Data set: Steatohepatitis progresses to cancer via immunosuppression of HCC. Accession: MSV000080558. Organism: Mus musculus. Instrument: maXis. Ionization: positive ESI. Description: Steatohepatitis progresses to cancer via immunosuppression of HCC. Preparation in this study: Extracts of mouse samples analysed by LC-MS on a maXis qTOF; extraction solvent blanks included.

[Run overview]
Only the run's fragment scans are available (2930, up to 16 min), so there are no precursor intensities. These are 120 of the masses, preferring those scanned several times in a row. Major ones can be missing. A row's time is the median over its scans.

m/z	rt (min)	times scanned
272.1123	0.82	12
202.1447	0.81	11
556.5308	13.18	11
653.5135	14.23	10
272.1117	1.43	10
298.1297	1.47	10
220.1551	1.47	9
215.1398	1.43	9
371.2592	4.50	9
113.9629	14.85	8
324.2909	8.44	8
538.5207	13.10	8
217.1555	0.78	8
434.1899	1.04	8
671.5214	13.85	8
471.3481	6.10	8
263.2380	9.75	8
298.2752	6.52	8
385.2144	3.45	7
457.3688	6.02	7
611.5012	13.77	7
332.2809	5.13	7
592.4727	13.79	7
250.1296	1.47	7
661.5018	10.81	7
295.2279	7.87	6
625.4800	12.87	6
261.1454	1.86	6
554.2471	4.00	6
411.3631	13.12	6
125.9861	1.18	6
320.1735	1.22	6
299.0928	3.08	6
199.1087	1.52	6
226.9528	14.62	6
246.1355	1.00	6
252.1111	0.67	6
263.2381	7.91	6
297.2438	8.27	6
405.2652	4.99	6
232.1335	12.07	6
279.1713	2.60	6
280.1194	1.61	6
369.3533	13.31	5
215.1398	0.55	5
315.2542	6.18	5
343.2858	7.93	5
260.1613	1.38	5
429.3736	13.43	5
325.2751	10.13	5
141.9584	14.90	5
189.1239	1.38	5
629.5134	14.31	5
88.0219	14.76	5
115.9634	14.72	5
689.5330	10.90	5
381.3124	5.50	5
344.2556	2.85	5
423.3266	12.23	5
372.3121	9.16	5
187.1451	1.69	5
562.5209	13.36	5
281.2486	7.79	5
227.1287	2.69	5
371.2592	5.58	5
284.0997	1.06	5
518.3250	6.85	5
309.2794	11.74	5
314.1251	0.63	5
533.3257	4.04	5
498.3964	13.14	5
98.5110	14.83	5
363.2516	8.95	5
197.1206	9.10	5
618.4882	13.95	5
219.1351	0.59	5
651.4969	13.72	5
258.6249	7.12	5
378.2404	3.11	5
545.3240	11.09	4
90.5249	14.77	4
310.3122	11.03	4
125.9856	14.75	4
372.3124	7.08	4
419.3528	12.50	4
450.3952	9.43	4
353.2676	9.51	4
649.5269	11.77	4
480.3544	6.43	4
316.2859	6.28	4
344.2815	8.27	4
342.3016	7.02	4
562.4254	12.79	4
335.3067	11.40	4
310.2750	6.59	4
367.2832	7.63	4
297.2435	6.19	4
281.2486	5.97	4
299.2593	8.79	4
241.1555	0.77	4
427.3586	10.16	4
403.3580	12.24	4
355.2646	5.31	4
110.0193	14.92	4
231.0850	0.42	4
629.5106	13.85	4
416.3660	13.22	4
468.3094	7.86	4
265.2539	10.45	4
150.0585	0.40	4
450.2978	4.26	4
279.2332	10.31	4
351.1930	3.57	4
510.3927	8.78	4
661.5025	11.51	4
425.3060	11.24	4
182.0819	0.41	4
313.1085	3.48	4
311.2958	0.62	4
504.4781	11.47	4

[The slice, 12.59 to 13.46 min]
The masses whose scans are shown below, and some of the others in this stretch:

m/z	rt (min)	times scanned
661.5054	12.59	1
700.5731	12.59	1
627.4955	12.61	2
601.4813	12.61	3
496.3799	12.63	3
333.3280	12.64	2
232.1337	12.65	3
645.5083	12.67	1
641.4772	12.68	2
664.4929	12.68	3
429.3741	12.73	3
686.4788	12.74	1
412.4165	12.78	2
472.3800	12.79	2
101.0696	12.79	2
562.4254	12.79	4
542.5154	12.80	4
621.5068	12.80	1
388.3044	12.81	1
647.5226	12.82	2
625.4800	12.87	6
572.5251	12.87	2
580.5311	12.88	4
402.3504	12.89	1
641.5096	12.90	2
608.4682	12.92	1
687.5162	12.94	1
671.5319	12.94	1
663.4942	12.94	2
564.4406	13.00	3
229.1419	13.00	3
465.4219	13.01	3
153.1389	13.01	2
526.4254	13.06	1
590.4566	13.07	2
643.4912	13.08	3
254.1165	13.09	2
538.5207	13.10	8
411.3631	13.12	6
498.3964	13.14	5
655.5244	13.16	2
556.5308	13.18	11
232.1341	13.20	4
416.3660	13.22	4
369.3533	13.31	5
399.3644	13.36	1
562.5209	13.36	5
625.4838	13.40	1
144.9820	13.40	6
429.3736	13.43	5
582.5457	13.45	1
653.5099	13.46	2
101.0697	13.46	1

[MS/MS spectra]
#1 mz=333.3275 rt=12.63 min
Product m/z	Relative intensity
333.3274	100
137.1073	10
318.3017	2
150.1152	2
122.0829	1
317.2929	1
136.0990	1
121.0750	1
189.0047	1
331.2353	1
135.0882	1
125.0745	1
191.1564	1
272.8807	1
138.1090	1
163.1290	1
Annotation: Composition C22H41N2+; not identified further. Confidence 0.94.
Peaks:
333.3274: C22H41N2+ (precursor)
318.3017: C21H38N2+•
150.1152: C9H14N2+•
137.1073: C8H13N2+
136.0990: C8H12N2+•
122.0829: C7H10N2+•
121.0750: C7H9N2+

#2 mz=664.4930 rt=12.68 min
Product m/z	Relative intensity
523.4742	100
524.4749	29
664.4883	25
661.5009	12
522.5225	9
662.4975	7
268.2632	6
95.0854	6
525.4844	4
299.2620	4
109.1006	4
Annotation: Lipid: PE 30:0 (C35H70NO8P, [M+H]+).
Peaks:
664.4883: C35H71NO8P+ (precursor)
525.4844: C33H65O4+
523.4742: C33H63O4+
522.5225: C34H68NO2+
268.2632: C17H34NO+
95.0854: C7H11+

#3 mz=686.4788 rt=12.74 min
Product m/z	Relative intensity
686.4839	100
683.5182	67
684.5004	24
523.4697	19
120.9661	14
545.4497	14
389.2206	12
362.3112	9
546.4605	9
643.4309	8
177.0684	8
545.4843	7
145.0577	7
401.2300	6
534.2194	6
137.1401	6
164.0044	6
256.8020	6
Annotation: No annotation.

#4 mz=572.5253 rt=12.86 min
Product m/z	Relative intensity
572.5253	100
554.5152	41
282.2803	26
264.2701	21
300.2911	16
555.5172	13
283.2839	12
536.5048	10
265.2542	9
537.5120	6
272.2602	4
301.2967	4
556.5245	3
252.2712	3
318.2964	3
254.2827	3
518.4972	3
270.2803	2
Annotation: Ion C34H70NO5+, likely [M+H]+ of C34H69NO5; structure open. Confidence 0.98.
Peaks:
572.5253: C34H70NO5+ (precursor)
554.5152: C34H68NO4+ (loss of H2O)
536.5048: C34H66NO3+ (loss of 2 H2O)
300.2911: C18H38NO2+
282.2803: C18H36NO+
270.2803: C17H36NO+
254.2827: C17H36N+

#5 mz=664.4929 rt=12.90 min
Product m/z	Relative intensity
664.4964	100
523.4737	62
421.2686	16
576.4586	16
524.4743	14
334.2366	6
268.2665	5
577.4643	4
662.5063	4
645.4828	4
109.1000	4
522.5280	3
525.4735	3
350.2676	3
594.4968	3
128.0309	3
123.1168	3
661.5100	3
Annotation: Lipid: PE 30:0 (C35H70NO8P, [M+H]+). Sum composition; the individual chains are not resolved.
Peaks:
664.4964: C35H71NO8P+ (precursor)
523.4737: C33H63O4+
421.2686: C21H42O6P+
350.2676: C21H36NO3+
334.2366: C20H32NO3+
123.1168: C9H15+

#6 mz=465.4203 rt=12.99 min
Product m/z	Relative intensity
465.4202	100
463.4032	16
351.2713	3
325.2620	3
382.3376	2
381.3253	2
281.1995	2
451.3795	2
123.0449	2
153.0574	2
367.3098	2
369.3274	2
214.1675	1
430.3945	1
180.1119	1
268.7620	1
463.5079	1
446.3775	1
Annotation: By mass alone: 123.0449 C7H7O2+. Candidate ion formulas, none certain: C32H53N2+, score 0.18.

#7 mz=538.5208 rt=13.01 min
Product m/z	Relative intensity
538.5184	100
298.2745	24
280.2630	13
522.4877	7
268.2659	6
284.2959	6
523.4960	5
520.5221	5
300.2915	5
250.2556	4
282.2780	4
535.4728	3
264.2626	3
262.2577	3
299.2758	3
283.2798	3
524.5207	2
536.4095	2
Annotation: Composition C34H68NO3+; not identified further. Confidence 0.90.
Peaks:
538.5184: C34H68NO3+ (precursor)
522.4877: C33H64NO3+ (loss of CH4)
298.2745: C18H36NO2+
284.2959: C18H38NO+
282.2780: C18H36NO+
280.2630: C18H34NO+

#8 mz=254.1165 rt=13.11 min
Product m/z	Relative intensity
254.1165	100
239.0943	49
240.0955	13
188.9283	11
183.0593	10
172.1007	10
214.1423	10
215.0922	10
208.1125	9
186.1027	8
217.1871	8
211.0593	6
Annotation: Composition C14H17NNaO2+; not identified further. This ion alone may not settle the call.

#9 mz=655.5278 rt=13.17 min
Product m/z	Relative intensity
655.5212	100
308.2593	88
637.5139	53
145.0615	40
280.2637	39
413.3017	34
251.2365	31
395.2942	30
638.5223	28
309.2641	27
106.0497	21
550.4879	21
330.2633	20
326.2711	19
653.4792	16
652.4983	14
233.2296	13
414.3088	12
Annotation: Ion C37H71N2O7+, likely [M+H]+ of C37H70N2O7; structure open. Confidence 0.95. Class: Carboxylic acids and derivatives.
Peaks:
655.5212: C37H71N2O7+ (precursor)
638.5223: C37H70N2O6+•
637.5139: C37H69N2O6+ (loss of H2O)
413.3017: C22H41N2O5+
330.2633: C18H36NO4+
326.2711: C22H34N2+•
308.2593: C19H34NO2+
280.2637: C18H34NO+
251.2365: C17H31O+
145.0615: C5H9N2O3+
106.0497: C3H8NO3+
Chance of each structure for C37H70N2O7 [M+H]+:
CC(C)CCCCCCCCCCCC(=O)OC(CCCCCCCCCCCC(C)C)CC(=O)NCC(=O)NC(CO)C(=O)O: 49%
NAGlySer 15:0/17:0, CCCCCCCCCCCCCCC(=O)OC(CCCCCCCC)CCCCCCCC(=O)NCC(=O)NC(CO)C(=O)O: 5%
something else: 46%

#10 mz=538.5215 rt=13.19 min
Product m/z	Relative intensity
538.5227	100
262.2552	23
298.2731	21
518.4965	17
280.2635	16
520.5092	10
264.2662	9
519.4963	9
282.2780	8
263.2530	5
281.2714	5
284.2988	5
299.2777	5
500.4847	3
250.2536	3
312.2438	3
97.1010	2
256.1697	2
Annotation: [M+H]+ of Cer 34:1;O2, C34H67NO3 (rule-based lipid annotation).
Peaks:
538.5227: C34H68NO3+ (precursor)
520.5092: C34H66NO2+ (loss of H2O)
298.2731: C18H36NO2+
282.2780: C18H36NO+
280.2635: C18H34NO+
250.2536: C17H32N+
97.1010: C7H13+

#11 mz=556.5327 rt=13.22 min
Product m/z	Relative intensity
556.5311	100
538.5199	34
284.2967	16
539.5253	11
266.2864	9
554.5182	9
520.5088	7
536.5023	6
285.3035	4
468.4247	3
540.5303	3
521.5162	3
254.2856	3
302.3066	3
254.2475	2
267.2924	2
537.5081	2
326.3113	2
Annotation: Likely the lipid Cer 34:0;O3 (C34H69NO4, [M+H]+).

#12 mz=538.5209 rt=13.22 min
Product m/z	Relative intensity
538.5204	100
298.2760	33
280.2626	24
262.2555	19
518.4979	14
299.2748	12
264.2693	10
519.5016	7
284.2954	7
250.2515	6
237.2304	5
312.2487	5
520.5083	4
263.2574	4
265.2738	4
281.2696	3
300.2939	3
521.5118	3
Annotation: Appears at about the same time as scan 11, and together they fit one molecule, C34H69NO4, as [M+H]+ there and [M+H-H2O]+ here. So this ion is probably C34H68NO3+.

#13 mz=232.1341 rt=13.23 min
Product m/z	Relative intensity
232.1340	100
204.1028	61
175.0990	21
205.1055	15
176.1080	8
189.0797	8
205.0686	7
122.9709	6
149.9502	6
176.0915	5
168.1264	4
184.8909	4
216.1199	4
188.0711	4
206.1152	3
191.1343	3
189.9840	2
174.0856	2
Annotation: Ion C14H18NO2+, likely [M+H]+ of C14H17NO2; structure open. A better scan would help confirm this. Confidence 0.80.
Peaks:
232.1340: C14H18NO2+ (precursor)
204.1028: C12H14NO2+ (loss of C2H4)
188.0711: C11H10NO2+ (loss of C3H8)
175.0990: C11H13NO+•
Chance of each structure for C14H17NO2 [M+H]+:
7-Diethylamino-4-methylcoumarin, CCN(CC)c1ccc2c(C)cc(=O)oc2c1: 20%
something else: 80%

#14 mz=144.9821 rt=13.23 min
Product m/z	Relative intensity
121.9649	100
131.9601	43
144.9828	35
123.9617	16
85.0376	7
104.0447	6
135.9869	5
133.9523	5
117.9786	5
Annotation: Likely inorganic or metal-containing ion. Confidence 0.80.

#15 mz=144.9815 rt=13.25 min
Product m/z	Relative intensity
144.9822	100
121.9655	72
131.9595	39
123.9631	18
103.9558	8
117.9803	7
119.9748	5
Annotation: Likely inorganic or metal-containing ion. Confidence 0.80.

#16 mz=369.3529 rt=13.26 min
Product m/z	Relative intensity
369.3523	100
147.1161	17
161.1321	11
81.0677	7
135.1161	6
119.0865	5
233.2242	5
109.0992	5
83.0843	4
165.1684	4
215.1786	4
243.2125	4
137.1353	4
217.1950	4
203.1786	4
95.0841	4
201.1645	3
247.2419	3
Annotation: Composition C27H45+; not identified further. A better scan would help confirm this.

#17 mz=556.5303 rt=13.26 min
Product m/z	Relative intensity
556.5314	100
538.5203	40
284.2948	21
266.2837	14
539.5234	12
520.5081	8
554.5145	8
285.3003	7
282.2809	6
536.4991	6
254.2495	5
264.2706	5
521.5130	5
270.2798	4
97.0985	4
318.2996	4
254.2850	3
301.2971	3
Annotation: Likely the lipid Cer 34:0;O3 (C34H69NO4, [M+H]+). Confidence 0.83.
Peaks:
556.5314: C34H70NO4+ (precursor)
538.5203: C34H68NO3+ (loss of H2O)
520.5081: C34H66NO2+ (loss of 2 H2O)
318.2996: C18H40NO3+
284.2948: C18H38NO+
270.2798: C17H36NO+
266.2837: C18H36N+
254.2850: C17H36N+

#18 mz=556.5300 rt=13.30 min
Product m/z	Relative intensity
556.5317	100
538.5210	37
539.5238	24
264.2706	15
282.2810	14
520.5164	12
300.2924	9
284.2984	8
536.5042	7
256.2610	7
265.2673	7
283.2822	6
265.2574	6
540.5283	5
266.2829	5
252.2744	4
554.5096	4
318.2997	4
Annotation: Composition C34H70NO4+; not identified further. A better scan would help confirm this.

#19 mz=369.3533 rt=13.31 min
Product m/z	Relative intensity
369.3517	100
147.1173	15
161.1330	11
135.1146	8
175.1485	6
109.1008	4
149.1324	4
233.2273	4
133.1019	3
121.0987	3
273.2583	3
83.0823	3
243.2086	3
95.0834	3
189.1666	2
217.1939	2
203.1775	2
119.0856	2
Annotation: Tentatively Cholesterol, CC(C)CCCC(C)C1CCC2C3CC=C4CC(O)CCC4(C)C3CCC12C (C27H46O, [M+H-H2O]+). Confidence 0.60. Class: Steroids and steroid derivatives.
Peaks:
369.3517: C27H45+ (precursor)
273.2583: C20H33+ (loss of C7H12)
233.2273: C17H29+
217.1939: C16H25+
175.1485: C13H19+
161.1330: C12H17+
149.1324: C11H17+
147.1173: C11H15+
133.1019: C10H13+
119.0856: C9H11+
109.1008: C8H13+
Chance of each structure for C27H46O [M+H-H2O]+:
Cholesterol, CC(C)CCCC(C)C1CCC2C3CC=C4CC(O)CCC4(C)C3CCC12C: 60%
something else: 40%

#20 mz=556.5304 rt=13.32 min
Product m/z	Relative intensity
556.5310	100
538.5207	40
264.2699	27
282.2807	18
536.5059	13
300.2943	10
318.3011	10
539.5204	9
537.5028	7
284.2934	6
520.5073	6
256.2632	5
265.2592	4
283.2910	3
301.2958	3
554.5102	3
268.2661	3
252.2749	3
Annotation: Tentatively the lipid Cer 34:0;O3 (C34H69NO4, [M+H]+). Confidence 0.67.
Peaks:
556.5310: C34H70NO4+ (precursor)
538.5207: C34H68NO3+ (loss of H2O)
520.5073: C34H66NO2+ (loss of 2 H2O)
318.3011: C18H40NO3+
284.2934: C18H38NO+
264.2699: C18H34N+
256.2632: C16H34NO+

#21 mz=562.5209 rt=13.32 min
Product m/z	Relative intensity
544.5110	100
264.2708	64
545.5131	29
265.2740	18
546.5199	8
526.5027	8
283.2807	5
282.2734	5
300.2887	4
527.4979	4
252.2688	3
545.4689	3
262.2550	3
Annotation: Composition C36H68NO3+; not identified further. A better scan would help confirm this.

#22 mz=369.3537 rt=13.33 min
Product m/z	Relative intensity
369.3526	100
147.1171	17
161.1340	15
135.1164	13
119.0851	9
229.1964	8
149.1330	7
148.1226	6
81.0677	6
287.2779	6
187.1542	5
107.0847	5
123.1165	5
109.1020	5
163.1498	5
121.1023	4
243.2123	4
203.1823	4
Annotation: Composition C27H45+; not identified further.

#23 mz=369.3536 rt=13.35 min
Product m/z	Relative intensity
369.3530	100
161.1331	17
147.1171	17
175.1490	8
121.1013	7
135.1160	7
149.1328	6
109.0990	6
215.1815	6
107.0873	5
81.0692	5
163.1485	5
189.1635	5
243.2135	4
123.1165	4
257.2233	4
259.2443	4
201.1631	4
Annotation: Composition C27H45+; not identified further. Confidence 1.00.
Peaks:
369.3530: C27H45+ (precursor)
201.1631: C15H21+
189.1635: C14H21+
175.1490: C13H19+
163.1485: C12H19+
161.1331: C12H17+
149.1328: C11H17+
147.1171: C11H15+
135.1160: C10H15+
123.1165: C9H15+
121.1013: C9H13+
81.0692: C6H9+

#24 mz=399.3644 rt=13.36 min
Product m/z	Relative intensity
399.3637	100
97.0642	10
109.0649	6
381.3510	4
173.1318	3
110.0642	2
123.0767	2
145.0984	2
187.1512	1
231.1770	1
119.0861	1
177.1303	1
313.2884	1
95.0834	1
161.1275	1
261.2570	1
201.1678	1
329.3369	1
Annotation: Composition C28H47O+; not identified further. Confidence 0.99. Class: Steroids and steroid derivatives.
Peaks:
399.3637: C28H47O+ (precursor)
381.3510: C28H45+ (loss of H2O)
313.2884: C23H37+ (loss of C5H10O)
261.2570: C19H33+
173.1318: C13H17+
119.0861: C9H11+
109.0649: C7H9O+
97.0642: C6H9O+
Chance of each structure for C28H46O [M+H]+:
CCC(C)CCCC(C)C1CCC2C3CCC4=CC(=O)CCC4(C)C3CCC12C: 31%
campest-4-en-3-one, CC(C)C(C)CCC(C)C1CCC2C3CCC4=CC(=O)CCC4(C)C3CCC12C: 8%
CCC(CCCC(C)C)C1CCC2C3CCC4=CC(=O)CCC4(C)C3CCC12C: 5%
CC(C)CCCC(C)C1CCC2C3C(C)CC4=CC(=O)CCC4(C)C3CCC12C: 5%
CC(C)CCCC(C)C1CCC2C3CC(C)C4=CC(=O)CCC4(C)C3CCC12C: 4%
something else: 47%

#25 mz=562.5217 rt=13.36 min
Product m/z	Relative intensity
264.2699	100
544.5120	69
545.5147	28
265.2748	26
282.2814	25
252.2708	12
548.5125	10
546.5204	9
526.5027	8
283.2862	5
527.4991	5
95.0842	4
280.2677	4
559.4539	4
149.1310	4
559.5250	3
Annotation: Cer 18:1;O2/18:2, C36H67NO3, [M+H]+; ceramide by its class-specific fragments.
Peaks:
264.2699: C18H34N+

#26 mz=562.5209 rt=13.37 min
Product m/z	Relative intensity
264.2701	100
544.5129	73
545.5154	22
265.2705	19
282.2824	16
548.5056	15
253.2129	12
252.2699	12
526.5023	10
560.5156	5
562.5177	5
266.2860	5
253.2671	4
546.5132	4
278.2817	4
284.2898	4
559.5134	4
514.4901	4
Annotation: Composition C36H68NO3+; not identified further. A better scan would help confirm this.

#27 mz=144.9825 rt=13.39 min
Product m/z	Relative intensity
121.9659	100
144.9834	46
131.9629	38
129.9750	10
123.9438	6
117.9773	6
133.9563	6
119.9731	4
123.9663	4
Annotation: Likely inorganic or metal-containing ion. Confidence 0.80.

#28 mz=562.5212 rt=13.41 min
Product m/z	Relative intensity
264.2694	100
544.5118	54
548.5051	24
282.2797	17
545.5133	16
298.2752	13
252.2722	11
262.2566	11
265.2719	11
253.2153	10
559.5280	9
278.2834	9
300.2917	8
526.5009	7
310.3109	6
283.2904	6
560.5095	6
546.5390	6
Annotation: The fragments point to ceramide: Cer 18:1;O2/18:2, C36H67NO3, [M+H]+. Double-bond positions are not determined.
Peaks:
548.5051: C35H66NO3+ (loss of CH2)
526.5009: C36H64NO+ (loss of 2 H2O)
310.3109: C20H40NO+
298.2752: C18H36NO2+
282.2797: C18H36NO+
278.2834: C19H36N+
264.2694: C18H34N+
253.2153: C16H29O2+

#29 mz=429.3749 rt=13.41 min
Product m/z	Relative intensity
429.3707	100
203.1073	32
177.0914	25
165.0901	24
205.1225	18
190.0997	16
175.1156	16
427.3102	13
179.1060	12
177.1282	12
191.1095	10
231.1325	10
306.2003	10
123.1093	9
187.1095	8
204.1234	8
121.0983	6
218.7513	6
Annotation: Tentative composition C29H49O2+.

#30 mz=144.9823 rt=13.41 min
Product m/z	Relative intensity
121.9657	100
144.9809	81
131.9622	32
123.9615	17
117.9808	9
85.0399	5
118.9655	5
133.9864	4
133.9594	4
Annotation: Likely inorganic or metal-containing ion. Confidence 0.80.

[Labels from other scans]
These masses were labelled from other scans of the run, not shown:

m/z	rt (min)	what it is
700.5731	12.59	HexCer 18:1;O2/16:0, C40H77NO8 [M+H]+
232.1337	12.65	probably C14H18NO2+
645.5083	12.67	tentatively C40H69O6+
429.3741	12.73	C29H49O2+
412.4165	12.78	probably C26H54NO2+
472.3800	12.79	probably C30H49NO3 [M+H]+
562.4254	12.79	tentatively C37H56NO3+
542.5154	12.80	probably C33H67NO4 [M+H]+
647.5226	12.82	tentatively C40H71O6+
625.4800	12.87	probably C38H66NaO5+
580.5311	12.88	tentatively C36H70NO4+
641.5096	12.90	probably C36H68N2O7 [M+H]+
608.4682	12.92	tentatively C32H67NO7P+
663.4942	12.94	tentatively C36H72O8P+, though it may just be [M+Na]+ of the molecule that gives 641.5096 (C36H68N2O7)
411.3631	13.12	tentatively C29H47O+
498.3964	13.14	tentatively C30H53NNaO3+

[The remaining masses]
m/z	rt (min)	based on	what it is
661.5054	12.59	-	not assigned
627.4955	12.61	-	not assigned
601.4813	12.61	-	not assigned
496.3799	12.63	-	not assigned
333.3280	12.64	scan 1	C22H41N2+
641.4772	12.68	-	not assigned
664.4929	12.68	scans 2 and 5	PE 30:0, C35H70NO8P [M+H]+
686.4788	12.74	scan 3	not assigned
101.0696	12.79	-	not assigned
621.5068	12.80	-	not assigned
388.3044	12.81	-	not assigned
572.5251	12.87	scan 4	probably C34H69NO5 [M+H]+
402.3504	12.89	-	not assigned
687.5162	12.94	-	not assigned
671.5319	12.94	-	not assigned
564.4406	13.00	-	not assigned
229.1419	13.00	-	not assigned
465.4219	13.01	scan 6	not assigned
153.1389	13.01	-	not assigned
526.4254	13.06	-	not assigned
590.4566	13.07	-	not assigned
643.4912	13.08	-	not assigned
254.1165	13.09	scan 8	probably C14H17NNaO2+
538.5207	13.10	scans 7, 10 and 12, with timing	Cer 34:1;O2, C34H67NO3 [M+H]+, though it may just be [M+H-H2O]+ of the molecule that gives 556.5308 (likely Cer 34:0;O3)
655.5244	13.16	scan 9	probably C37H70N2O7 [M+H]+
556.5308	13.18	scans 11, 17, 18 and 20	likely Cer 34:0;O3, C34H69NO4 [M+H]+
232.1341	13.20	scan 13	probably C14H17NO2 [M+H]+
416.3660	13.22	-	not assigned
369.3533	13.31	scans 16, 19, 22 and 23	tentatively Cholesterol, C27H46O [M+H-H2O]+
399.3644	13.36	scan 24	C28H47O+
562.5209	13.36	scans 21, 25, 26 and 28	Cer 18:1;O2/18:2, C36H67NO3 [M+H]+
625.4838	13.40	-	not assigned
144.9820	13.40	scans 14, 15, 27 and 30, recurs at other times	probably an inorganic or metal-containing ion (perhaps background, or a peak's tail)
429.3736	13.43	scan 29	tentatively C29H49O2+
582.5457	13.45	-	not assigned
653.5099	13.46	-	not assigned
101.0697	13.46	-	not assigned